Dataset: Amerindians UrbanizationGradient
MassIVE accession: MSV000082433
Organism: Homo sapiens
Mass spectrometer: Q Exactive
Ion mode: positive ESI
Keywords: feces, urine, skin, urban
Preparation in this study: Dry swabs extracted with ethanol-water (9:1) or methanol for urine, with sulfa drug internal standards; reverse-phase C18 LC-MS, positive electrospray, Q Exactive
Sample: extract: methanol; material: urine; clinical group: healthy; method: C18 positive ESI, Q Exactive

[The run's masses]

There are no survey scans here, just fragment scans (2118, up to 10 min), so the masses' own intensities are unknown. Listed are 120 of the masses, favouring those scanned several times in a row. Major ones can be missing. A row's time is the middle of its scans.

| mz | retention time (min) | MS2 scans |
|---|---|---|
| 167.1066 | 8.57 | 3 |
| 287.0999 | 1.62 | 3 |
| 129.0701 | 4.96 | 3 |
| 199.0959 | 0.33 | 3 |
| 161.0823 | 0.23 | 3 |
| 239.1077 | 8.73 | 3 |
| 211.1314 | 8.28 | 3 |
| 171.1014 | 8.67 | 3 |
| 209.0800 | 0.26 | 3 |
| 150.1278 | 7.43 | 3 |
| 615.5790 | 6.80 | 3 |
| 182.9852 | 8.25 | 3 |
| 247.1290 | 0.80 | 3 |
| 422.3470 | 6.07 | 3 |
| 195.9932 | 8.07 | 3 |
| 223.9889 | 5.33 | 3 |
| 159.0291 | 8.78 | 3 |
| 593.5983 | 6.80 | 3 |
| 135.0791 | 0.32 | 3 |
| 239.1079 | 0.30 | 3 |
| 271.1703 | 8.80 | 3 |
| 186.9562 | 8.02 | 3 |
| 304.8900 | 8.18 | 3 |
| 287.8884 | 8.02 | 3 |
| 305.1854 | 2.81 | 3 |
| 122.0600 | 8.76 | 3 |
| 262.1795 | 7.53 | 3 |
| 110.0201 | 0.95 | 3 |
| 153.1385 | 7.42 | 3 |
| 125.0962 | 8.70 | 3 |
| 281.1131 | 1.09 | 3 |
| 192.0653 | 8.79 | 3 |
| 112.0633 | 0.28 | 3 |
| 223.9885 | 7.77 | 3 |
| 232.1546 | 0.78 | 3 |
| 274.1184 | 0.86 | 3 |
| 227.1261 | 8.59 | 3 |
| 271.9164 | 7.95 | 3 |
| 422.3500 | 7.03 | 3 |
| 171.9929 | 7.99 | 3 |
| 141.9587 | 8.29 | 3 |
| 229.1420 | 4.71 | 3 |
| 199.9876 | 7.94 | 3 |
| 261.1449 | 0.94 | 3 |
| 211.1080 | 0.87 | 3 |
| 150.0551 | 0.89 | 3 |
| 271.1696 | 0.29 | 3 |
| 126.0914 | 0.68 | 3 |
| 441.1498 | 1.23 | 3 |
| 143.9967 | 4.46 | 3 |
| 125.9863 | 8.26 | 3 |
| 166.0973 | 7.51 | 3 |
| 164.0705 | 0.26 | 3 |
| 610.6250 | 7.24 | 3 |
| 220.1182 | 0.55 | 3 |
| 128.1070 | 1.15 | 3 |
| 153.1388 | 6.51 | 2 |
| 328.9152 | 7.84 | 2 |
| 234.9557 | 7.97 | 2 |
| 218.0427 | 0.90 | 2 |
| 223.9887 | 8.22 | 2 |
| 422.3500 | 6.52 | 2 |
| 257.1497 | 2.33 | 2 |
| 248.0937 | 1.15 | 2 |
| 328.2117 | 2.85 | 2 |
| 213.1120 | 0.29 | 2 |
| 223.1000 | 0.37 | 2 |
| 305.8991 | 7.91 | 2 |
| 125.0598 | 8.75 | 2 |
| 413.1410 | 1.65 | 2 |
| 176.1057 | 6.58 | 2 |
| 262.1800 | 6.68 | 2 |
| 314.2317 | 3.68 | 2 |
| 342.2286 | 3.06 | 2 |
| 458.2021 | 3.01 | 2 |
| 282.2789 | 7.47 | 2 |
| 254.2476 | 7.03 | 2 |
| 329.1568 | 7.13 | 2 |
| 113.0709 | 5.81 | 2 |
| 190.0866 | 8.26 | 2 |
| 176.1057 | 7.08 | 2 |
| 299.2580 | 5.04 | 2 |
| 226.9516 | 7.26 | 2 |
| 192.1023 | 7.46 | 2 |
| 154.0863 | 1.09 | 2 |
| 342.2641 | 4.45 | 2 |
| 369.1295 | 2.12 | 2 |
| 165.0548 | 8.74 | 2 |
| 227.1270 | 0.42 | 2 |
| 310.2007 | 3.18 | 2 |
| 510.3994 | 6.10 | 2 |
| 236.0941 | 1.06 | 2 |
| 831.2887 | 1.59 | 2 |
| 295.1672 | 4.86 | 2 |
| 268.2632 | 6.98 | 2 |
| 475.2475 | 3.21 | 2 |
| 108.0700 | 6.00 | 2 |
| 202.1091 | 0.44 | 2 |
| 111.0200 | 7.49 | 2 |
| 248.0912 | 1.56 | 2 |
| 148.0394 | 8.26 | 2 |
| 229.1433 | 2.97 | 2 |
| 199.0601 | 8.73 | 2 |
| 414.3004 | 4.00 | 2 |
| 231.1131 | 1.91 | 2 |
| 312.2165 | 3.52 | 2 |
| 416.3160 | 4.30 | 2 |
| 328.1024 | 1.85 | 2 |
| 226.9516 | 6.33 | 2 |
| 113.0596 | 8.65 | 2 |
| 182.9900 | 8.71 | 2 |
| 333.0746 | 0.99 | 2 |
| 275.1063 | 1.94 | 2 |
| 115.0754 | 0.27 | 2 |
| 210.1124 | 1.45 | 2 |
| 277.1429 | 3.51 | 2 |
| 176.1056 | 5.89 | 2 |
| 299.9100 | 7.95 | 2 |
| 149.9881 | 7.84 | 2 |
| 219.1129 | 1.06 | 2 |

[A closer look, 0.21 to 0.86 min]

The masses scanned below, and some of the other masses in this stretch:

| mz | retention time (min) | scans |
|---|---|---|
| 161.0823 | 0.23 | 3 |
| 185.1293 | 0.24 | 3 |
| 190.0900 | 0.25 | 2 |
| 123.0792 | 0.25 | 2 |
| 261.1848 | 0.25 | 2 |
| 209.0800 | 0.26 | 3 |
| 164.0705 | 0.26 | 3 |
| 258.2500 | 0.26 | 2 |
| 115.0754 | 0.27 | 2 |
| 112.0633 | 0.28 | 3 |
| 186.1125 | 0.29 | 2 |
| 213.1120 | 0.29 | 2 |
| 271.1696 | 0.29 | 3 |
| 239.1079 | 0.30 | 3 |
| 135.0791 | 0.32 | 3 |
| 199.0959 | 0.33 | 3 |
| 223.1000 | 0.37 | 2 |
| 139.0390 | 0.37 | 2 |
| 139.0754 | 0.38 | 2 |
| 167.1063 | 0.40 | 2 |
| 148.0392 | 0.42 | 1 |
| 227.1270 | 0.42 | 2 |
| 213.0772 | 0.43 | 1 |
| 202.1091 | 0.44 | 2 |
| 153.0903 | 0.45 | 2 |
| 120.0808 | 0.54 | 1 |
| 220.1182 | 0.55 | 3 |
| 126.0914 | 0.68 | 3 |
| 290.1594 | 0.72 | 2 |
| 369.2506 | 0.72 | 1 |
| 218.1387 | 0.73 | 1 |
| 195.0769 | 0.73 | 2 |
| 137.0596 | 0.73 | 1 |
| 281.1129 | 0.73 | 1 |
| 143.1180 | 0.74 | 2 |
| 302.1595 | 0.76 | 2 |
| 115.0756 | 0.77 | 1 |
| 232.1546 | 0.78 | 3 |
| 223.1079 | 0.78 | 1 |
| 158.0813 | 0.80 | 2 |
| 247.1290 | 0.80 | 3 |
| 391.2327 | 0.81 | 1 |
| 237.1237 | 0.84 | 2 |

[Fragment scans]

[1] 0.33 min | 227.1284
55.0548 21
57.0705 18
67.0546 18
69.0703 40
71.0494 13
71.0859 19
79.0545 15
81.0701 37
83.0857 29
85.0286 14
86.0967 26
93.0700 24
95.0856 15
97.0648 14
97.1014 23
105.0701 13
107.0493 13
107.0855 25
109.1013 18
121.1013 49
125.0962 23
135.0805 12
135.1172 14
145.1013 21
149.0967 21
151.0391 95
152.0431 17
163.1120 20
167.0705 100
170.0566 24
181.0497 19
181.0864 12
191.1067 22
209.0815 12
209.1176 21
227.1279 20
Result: Losses from the precursor: H2O to 209.1176, 2 H2O to 191.1067, CH2O2 + H2O to 163.1120, C6H10O4 to 81.0701. Small ions: 163.1120 C11H15O+, 149.0967 C10H13O+, 135.1172 C10H15+, 135.0805 C9H11O+, 125.0962 C8H13O+, 121.1013 C9H13+, 109.1013 C8H13+, 107.0855 C8H11+, 107.0493 C7H7O+, 105.0701 C8H9+, 97.1014 C7H13+, 97.0648 C6H9O+, 95.0856 C7H11+, 93.0700 C7H9+, 86.0967 C5H12N+, 85.0286 C4H5O2+, 83.0857 C6H11+, 81.0701 C6H9+, 79.0545 C6H7+, 71.0859 C5H11+, 71.0494 C4H7O+, 69.0703 C5H9+, 67.0546 C5H7+, 57.0705 C4H9+, 55.0548 C4H7+. No confident formula. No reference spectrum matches.

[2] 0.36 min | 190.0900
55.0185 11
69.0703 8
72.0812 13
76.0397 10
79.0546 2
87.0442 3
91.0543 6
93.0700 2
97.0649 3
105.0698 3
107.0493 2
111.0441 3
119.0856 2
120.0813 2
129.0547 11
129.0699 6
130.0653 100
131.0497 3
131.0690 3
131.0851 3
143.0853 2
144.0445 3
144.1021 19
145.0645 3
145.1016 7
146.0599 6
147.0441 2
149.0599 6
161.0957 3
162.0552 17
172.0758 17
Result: Small ions: 144.1021 C7H14NO2+, 76.0397 C2H6NO2+, 72.0812 C4H10N+, 69.0703 C5H9+, 55.0185 C3H3O+. No confident formula. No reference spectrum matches.

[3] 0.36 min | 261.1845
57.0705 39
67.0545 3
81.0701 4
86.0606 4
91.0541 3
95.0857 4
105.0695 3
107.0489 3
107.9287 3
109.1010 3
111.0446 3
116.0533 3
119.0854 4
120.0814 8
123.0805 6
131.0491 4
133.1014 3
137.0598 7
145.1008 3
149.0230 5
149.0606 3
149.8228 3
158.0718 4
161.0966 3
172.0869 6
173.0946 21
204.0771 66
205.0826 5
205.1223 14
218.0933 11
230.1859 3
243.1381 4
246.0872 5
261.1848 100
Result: Losses from the precursor: C4H8 to 205.1223. Small ions: 123.0805 C8H11O+, 119.0854 C9H11+, 109.1010 C8H13+, 95.0857 C7H11+, 81.0701 C6H9+, 57.0705 C4H9+. No confident formula. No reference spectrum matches.

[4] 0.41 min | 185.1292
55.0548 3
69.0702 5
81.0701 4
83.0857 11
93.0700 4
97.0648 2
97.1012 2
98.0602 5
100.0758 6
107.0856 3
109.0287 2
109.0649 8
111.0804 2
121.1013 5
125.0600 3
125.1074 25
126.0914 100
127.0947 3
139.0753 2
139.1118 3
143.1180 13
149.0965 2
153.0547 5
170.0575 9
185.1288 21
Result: C9H17N2O2+; most likely C9H16N2O2 as [M+H]+. No structure assigned.
Assigned peaks:
- 185.1288: C9H17N2O2+ precursor
- 143.1180: C7H15N2O+ (C2H2O lost)
- 126.0914: C7H12NO+ (C2H5NO lost)
- 125.1074: C7H13N2+ (C2H4O2 lost)
- 109.0649: C7H9O+ (C2H8N2O lost)
- 100.0758: C5H10NO+ (C4H7NO lost)
- 98.0602: C5H8NO+ (C4H9NO lost)
- 93.0700: C7H9+ (C2H8N2O2 lost)
- 83.0857: C6H11+ (C3H6N2O2 lost)
- 69.0702: C5H9+ (C4H8N2O2 lost)
Chance of each structure for C9H16N2O2 [M+H]+:
- 0.36 N-[3-(2-oxopyrrolidin-1-yl)propyl]acetamide, CC(=O)NCCCN1CCCC1=O
- 0.64 none of these

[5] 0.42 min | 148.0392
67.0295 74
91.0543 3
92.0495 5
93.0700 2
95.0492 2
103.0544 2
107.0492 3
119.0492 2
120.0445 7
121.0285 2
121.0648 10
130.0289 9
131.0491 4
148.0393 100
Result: Composition C8H6NO2+; not identified further.

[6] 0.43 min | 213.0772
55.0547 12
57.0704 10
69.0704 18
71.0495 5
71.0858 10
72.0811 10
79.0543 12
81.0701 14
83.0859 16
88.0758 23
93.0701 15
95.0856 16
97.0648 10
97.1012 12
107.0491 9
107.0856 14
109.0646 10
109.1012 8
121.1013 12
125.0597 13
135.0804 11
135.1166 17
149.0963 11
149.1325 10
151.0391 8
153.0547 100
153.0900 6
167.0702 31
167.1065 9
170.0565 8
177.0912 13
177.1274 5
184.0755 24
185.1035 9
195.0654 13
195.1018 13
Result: Small ions: 153.0547 C8H9O3+, 149.0963 C10H13O+, 135.0804 C9H11O+, 125.0597 C7H9O2+, 121.1013 C9H13+, 109.1012 C8H13+, 107.0856 C8H11+, 107.0491 C7H7O+, 97.1012 C7H13+, 97.0648 C6H9O+, 95.0856 C7H11+, 93.0701 C7H9+, 83.0859 C6H11+, 81.0701 C6H9+, 79.0543 C6H7+, 72.0811 C4H10N+, 71.0858 C5H11+, 71.0495 C4H7O+, 69.0704 C5H9+, 57.0704 C4H9+, 55.0547 C4H7+. No confident formula. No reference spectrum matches.

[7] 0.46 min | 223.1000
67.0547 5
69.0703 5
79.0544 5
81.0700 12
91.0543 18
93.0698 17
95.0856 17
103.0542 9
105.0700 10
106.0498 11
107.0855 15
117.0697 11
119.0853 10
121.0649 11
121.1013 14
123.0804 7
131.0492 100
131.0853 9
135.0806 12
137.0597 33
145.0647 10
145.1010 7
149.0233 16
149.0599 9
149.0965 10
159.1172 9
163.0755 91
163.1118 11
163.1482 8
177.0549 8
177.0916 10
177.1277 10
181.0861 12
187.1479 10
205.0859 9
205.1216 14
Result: Small ions: 159.1172 C12H15+, 145.1010 C11H13+, 131.0853 C10H11+, 121.1013 C9H13+, 119.0853 C9H11+, 117.0697 C9H9+, 107.0855 C8H11+, 105.0700 C8H9+, 103.0542 C8H7+, 95.0856 C7H11+, 93.0698 C7H9+, 91.0543 C7H7+, 81.0700 C6H9+. No confident formula. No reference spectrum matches.

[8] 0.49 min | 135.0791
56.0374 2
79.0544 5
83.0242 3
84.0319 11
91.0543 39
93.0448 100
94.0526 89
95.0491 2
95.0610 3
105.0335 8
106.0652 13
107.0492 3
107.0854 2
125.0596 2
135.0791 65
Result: Small ions: 106.0652 C7H8N+, 93.0448 C5H5N2+, 91.0543 C7H7+, 79.0544 C6H7+. No confident formula. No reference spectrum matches.

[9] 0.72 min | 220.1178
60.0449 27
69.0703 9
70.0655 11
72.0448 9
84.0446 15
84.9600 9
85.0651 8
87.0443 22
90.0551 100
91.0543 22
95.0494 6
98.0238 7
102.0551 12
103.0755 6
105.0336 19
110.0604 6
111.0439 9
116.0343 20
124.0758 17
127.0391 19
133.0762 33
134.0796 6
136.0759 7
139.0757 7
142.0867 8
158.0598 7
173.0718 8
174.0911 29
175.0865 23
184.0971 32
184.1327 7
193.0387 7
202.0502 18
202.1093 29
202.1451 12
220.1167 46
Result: Composition C9H18NO5+; not identified further.
Assigned peaks:
- 220.1167: C9H18NO5+ precursor
- 184.0971: C9H14NO3+ (2 H2O lost)
- 142.0867: C7H12NO2+ (C2H6O3 lost)
- 139.0757: C8H11O2+
- 136.0759: C8H10NO+
- 127.0391: C6H7O3+
- 124.0758: C7H10NO+
- 116.0343: C4H6NO3+ (C5H12O2 lost)
- 111.0439: C6H7O2+
- 110.0604: C6H8NO+
- 105.0336: C7H5O+
- 103.0755: C5H11O2+ (C4H7NO3 lost)
- 102.0551: C4H8NO2+ (C5H10O3 lost)
- 98.0238: C4H4NO2+
- 95.0494: C6H7O+
- 91.0543: C7H7+
- 90.0551: C3H8NO2+ (C6H10O3 lost)
- 87.0443: C4H7O2+ (C5H11NO3 lost)
- 85.0651: C5H9O+ (C4H9NO4 lost)
- 84.0446: C4H6NO+ (C5H12O4 lost)
- 72.0448: C3H6NO+ (C6H12O4 lost)
- 70.0655: C4H8N+ (C5H10O5 lost)
- 69.0703: C5H9+ (C4H9NO5 lost)
- 60.0449: C2H6NO+ (C7H12O4 lost)

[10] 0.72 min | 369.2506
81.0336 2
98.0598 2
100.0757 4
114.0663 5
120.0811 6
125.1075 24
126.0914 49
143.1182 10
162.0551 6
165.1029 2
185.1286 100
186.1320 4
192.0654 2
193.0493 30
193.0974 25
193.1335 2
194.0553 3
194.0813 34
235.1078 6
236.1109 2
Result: Composition C18H33N4O4+; not identified further.
Assigned peaks:
- 194.0813: C10H12NO3+ (C8H21N3O lost)
- 193.0974: C10H13N2O2+ (C8H20N2O2 lost)
- 193.0493: C10H9O4+
- 185.1286: C9H17N2O2+ (C9H16N2O2 lost)
- 162.0551: C9H8NO2+
- 143.1182: C7H15N2O+
- 126.0914: C7H12NO+
- 125.1075: C7H13N2+
- 120.0811: C8H10N+
- 114.0663: C4H8N3O+
- 100.0757: C5H10NO+

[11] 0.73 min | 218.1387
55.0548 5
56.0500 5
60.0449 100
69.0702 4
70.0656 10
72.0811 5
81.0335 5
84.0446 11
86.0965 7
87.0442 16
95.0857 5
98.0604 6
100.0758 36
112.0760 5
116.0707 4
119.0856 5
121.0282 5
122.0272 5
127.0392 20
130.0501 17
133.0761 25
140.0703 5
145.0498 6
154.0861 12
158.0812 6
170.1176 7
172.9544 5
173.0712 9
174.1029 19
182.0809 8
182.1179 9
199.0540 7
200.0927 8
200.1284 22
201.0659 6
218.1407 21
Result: Composition C10H20NO4+; not identified further.
Assigned peaks:
- 218.1407: C10H20NO4+ precursor
- 200.1284: C10H18NO3+ (H2O lost)
- 182.1179: C10H16NO2+ (2 H2O lost)
- 170.1176: C9H16NO2+ (CH4O2 lost)
- 158.0812: C7H12NO3+ (C3H8O lost)
- 154.0861: C8H12NO2+
- 145.0498: C6H9O4+ (C4H11N lost)
- 140.0703: C7H10NO2+
- 130.0501: C5H8NO3+ (C5H12O lost)
- 119.0856: C9H11+
- 116.0707: C5H10NO2+ (C5H10O2 lost)
- 112.0760: C6H10NO+ (C4H10O3 lost)
- 100.0758: C5H10NO+ (C5H10O3 lost)
- 98.0604: C5H8NO+ (C5H12O3 lost)
- 95.0857: C7H11+ (C3H9NO4 lost)
- 87.0442: C4H7O2+ (C6H13NO2 lost)
- 86.0965: C5H12N+ (C5H8O4 lost)
- 84.0446: C4H6NO+ (C6H14O3 lost)
- 81.0335: C5H5O+
- 72.0811: C4H10N+ (C6H10O4 lost)
- 70.0656: C4H8N+ (C6H12O4 lost)
- 69.0702: C5H9+ (C5H11NO4 lost)
- 60.0449: C2H6NO+ (C8H14O3 lost)
- 56.0500: C3H6N+ (C7H14O4 lost)
- 55.0548: C4H7+ (C6H13NO4 lost)

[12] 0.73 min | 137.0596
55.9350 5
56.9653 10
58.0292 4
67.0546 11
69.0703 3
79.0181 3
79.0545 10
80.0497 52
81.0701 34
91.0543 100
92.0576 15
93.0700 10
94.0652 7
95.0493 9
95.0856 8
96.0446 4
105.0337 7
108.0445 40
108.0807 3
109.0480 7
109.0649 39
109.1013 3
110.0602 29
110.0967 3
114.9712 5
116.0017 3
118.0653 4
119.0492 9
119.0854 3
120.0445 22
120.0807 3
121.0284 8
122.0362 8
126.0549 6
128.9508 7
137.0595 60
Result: Composition C8H9O2+; not identified further. Possibly formed in the source.
Assigned peaks:
- 137.0595: C8H9O2+ precursor
- 121.0284: C7H5O2+ (CH4 lost)
- 119.0492: C8H7O+ (H2O lost)
- 109.0649: C7H9O+ (CO lost)
- 105.0337: C7H5O+ (CH4O lost)
- 95.0493: C6H7O+ (C2H2O lost)
- 93.0700: C7H9+ (CO2 lost)
- 91.0543: C7H7+ (CH2O2 lost)
- 81.0701: C6H9+ (C2O2 lost)
- 79.0545: C6H7+ (C2H2O2 lost)
- 67.0546: C5H7+ (C3H2O2 lost)

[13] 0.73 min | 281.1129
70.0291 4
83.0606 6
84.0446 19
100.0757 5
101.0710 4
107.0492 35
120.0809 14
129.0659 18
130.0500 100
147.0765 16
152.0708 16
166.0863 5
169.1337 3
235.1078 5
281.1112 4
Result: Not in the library, but it fragments like FA 9:4 amide of glutamine offset by +1.9793 = +O -CH2. That gives C13H16N2O5 ([M+H]+). The link is tentative.
Assigned peaks:
- 281.1112: C13H17N2O5+ precursor
- 235.1078: C12H15N2O3+ (CH2O2 lost)
- 152.0708: C8H10NO2+ (C5H7NO3 lost)
- 147.0765: C5H11N2O3+ (C8H6O2 lost)
- 130.0500: C5H8NO3+ (C8H9NO2 lost)
- 129.0659: C5H9N2O2+ (C8H8O3 lost)
- 120.0809: C8H10N+ (C5H7NO5 lost)
- 107.0492: C7H7O+ (C6H10N2O4 lost)
- 101.0710: C4H9N2O+ (C9H8O4 lost)
- 84.0446: C4H6NO+ (C9H11NO4 lost)
- 83.0606: C4H7N2+ (C9H10O5 lost)

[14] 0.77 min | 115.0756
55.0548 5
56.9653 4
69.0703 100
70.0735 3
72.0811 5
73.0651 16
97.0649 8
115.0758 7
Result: C6H11O2+; most likely C6H10O2 as [M+H]+. No structure assigned.
Assigned peaks:
- 115.0758: C6H11O2+ precursor
- 97.0649: C6H9O+ (H2O lost)
- 73.0651: C4H9O+ (C2H2O lost)
- 69.0703: C5H9+ (CH2O2 lost)
- 55.0548: C4H7+ (C2H4O2 lost)
Chance of each structure for C6H10O2 [M+H]+:
- 0.27 Caprolactone, O=C1CCCCCO1
- 0.05 5-Hexanolide, CC1CCCC(=O)O1
- 0.04 Gamma-Caprolactone, CCC1CCC(=O)O1
- 0.64 none of these

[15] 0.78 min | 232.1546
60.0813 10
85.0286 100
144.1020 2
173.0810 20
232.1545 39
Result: CAR 4:0, C11H21NO4, [M+H]+; acylcarnitine by its class-specific fragments. Branching and the place of the chain on the backbone are not determined.
Assigned peaks:
- 232.1545: C11H22NO4+ precursor
- 173.0810: C8H13O4+ (C3H9N lost)
- 85.0286: C4H5O2+ (C7H17NO2 lost)
- 60.0813: C3H10N+ (C8H12O4 lost)

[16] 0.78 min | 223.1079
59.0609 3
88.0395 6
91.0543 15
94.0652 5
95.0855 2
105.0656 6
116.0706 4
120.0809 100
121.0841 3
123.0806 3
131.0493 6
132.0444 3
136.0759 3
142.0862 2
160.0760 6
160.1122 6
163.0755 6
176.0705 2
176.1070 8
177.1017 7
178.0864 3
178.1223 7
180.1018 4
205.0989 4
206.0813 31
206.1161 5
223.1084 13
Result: C11H15N2O3+; most likely C11H14N2O3 as [M+H]+. No structure assigned.
Assigned peaks:
- 223.1084: C11H15N2O3+ precursor
- 206.0813: C11H12NO3+ (NH3 lost)
- 180.1018: C10H14NO2+ (HNCO lost)
- 177.1017: C10H13N2O+ (CH2O2 lost)
- 163.0755: C10H11O2+ (CH4N2O lost)
- 160.0760: C10H10NO+ (CH5NO2 lost)
- 131.0493: C9H7O+ (C2H8N2O2 lost)
- 120.0809: C8H10N+ (C3H5NO3 lost)
- 105.0656: C3H9N2O2+ (C8H6O lost)
- 94.0652: C6H8N+ (C5H7NO3 lost)
- 91.0543: C7H7+ (C4H8N2O3 lost)
- 88.0395: C3H6NO2+ (C8H9NO lost)

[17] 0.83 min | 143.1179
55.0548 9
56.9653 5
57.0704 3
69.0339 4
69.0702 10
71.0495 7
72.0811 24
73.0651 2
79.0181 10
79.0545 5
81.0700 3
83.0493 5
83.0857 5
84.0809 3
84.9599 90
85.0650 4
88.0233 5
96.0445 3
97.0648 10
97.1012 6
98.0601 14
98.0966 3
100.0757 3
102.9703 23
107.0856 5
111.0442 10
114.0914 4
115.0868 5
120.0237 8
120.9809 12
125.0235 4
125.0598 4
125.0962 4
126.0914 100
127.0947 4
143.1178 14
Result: Composition C7H15N2O+; not identified further.
Assigned peaks:
- 143.1178: C7H15N2O+ precursor
- 126.0914: C7H12NO+ (NH3 lost)
- 115.0868: C5H11N2O+ (C2H4 lost)
- 98.0601: C5H8NO+ (C2H7N lost)
- 97.0648: C6H9O+ (CH6N2 lost)
- 85.0650: C5H9O+ (C2H6N2 lost)
- 83.0857: C6H11+ (CH4N2O lost)
- 83.0493: C5H7O+ (C2H8N2 lost)
- 79.0545: C6H7+
- 72.0811: C4H10N+ (C3H5NO lost)
- 71.0495: C4H7O+ (C3H8N2 lost)
- 69.0702: C5H9+ (C2H6N2O lost)
- 55.0548: C4H7+ (C3H8N2O lost)

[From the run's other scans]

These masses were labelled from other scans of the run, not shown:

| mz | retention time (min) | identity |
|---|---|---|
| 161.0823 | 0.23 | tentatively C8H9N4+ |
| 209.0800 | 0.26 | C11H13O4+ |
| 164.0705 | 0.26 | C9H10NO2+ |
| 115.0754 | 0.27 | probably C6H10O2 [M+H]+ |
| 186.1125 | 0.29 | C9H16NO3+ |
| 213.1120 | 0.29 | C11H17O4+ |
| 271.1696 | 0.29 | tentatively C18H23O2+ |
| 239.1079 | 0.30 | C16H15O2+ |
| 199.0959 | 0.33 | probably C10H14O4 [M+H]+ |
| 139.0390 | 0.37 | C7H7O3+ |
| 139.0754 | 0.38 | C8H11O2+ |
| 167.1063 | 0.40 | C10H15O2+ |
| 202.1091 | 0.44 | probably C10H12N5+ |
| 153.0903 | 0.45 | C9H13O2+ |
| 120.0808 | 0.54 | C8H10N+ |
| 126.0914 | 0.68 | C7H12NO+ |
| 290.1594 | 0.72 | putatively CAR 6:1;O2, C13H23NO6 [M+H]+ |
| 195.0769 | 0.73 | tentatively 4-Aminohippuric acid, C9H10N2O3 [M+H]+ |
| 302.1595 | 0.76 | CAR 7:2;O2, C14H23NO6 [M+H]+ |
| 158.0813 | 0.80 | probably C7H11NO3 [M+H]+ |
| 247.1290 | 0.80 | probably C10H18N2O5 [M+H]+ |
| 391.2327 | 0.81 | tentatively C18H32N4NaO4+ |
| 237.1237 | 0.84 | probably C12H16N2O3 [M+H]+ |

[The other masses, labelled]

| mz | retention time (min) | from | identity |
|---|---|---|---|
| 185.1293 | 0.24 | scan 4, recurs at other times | probably C9H16N2O2 [M+H]+ (perhaps background, or a peak's tail) |
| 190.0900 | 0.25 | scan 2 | not assigned |
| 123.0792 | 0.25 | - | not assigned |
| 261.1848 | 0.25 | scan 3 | not assigned |
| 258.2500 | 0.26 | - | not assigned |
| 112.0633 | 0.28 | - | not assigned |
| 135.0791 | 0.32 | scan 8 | not assigned |
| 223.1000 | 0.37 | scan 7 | not assigned |
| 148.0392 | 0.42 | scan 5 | probably C8H6NO2+ |
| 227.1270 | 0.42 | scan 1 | not assigned |
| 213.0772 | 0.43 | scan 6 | not assigned |
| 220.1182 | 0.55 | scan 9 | C9H18NO5+ |
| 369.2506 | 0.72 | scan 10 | C18H33N4O4+ |
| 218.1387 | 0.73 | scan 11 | C10H20NO4+ |
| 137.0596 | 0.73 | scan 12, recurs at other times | C8H9O2+ (perhaps background, or a peak's tail) |
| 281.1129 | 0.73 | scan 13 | probably C13H16N2O5 [M+H]+ |
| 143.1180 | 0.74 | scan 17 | C7H15N2O+ |
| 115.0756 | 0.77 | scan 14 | probably C6H10O2 [M+H]+ |
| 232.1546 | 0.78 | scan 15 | CAR 4:0, C11H21NO4 [M+H]+ |
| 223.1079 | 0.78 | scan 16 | probably C11H14N2O3 [M+H]+ |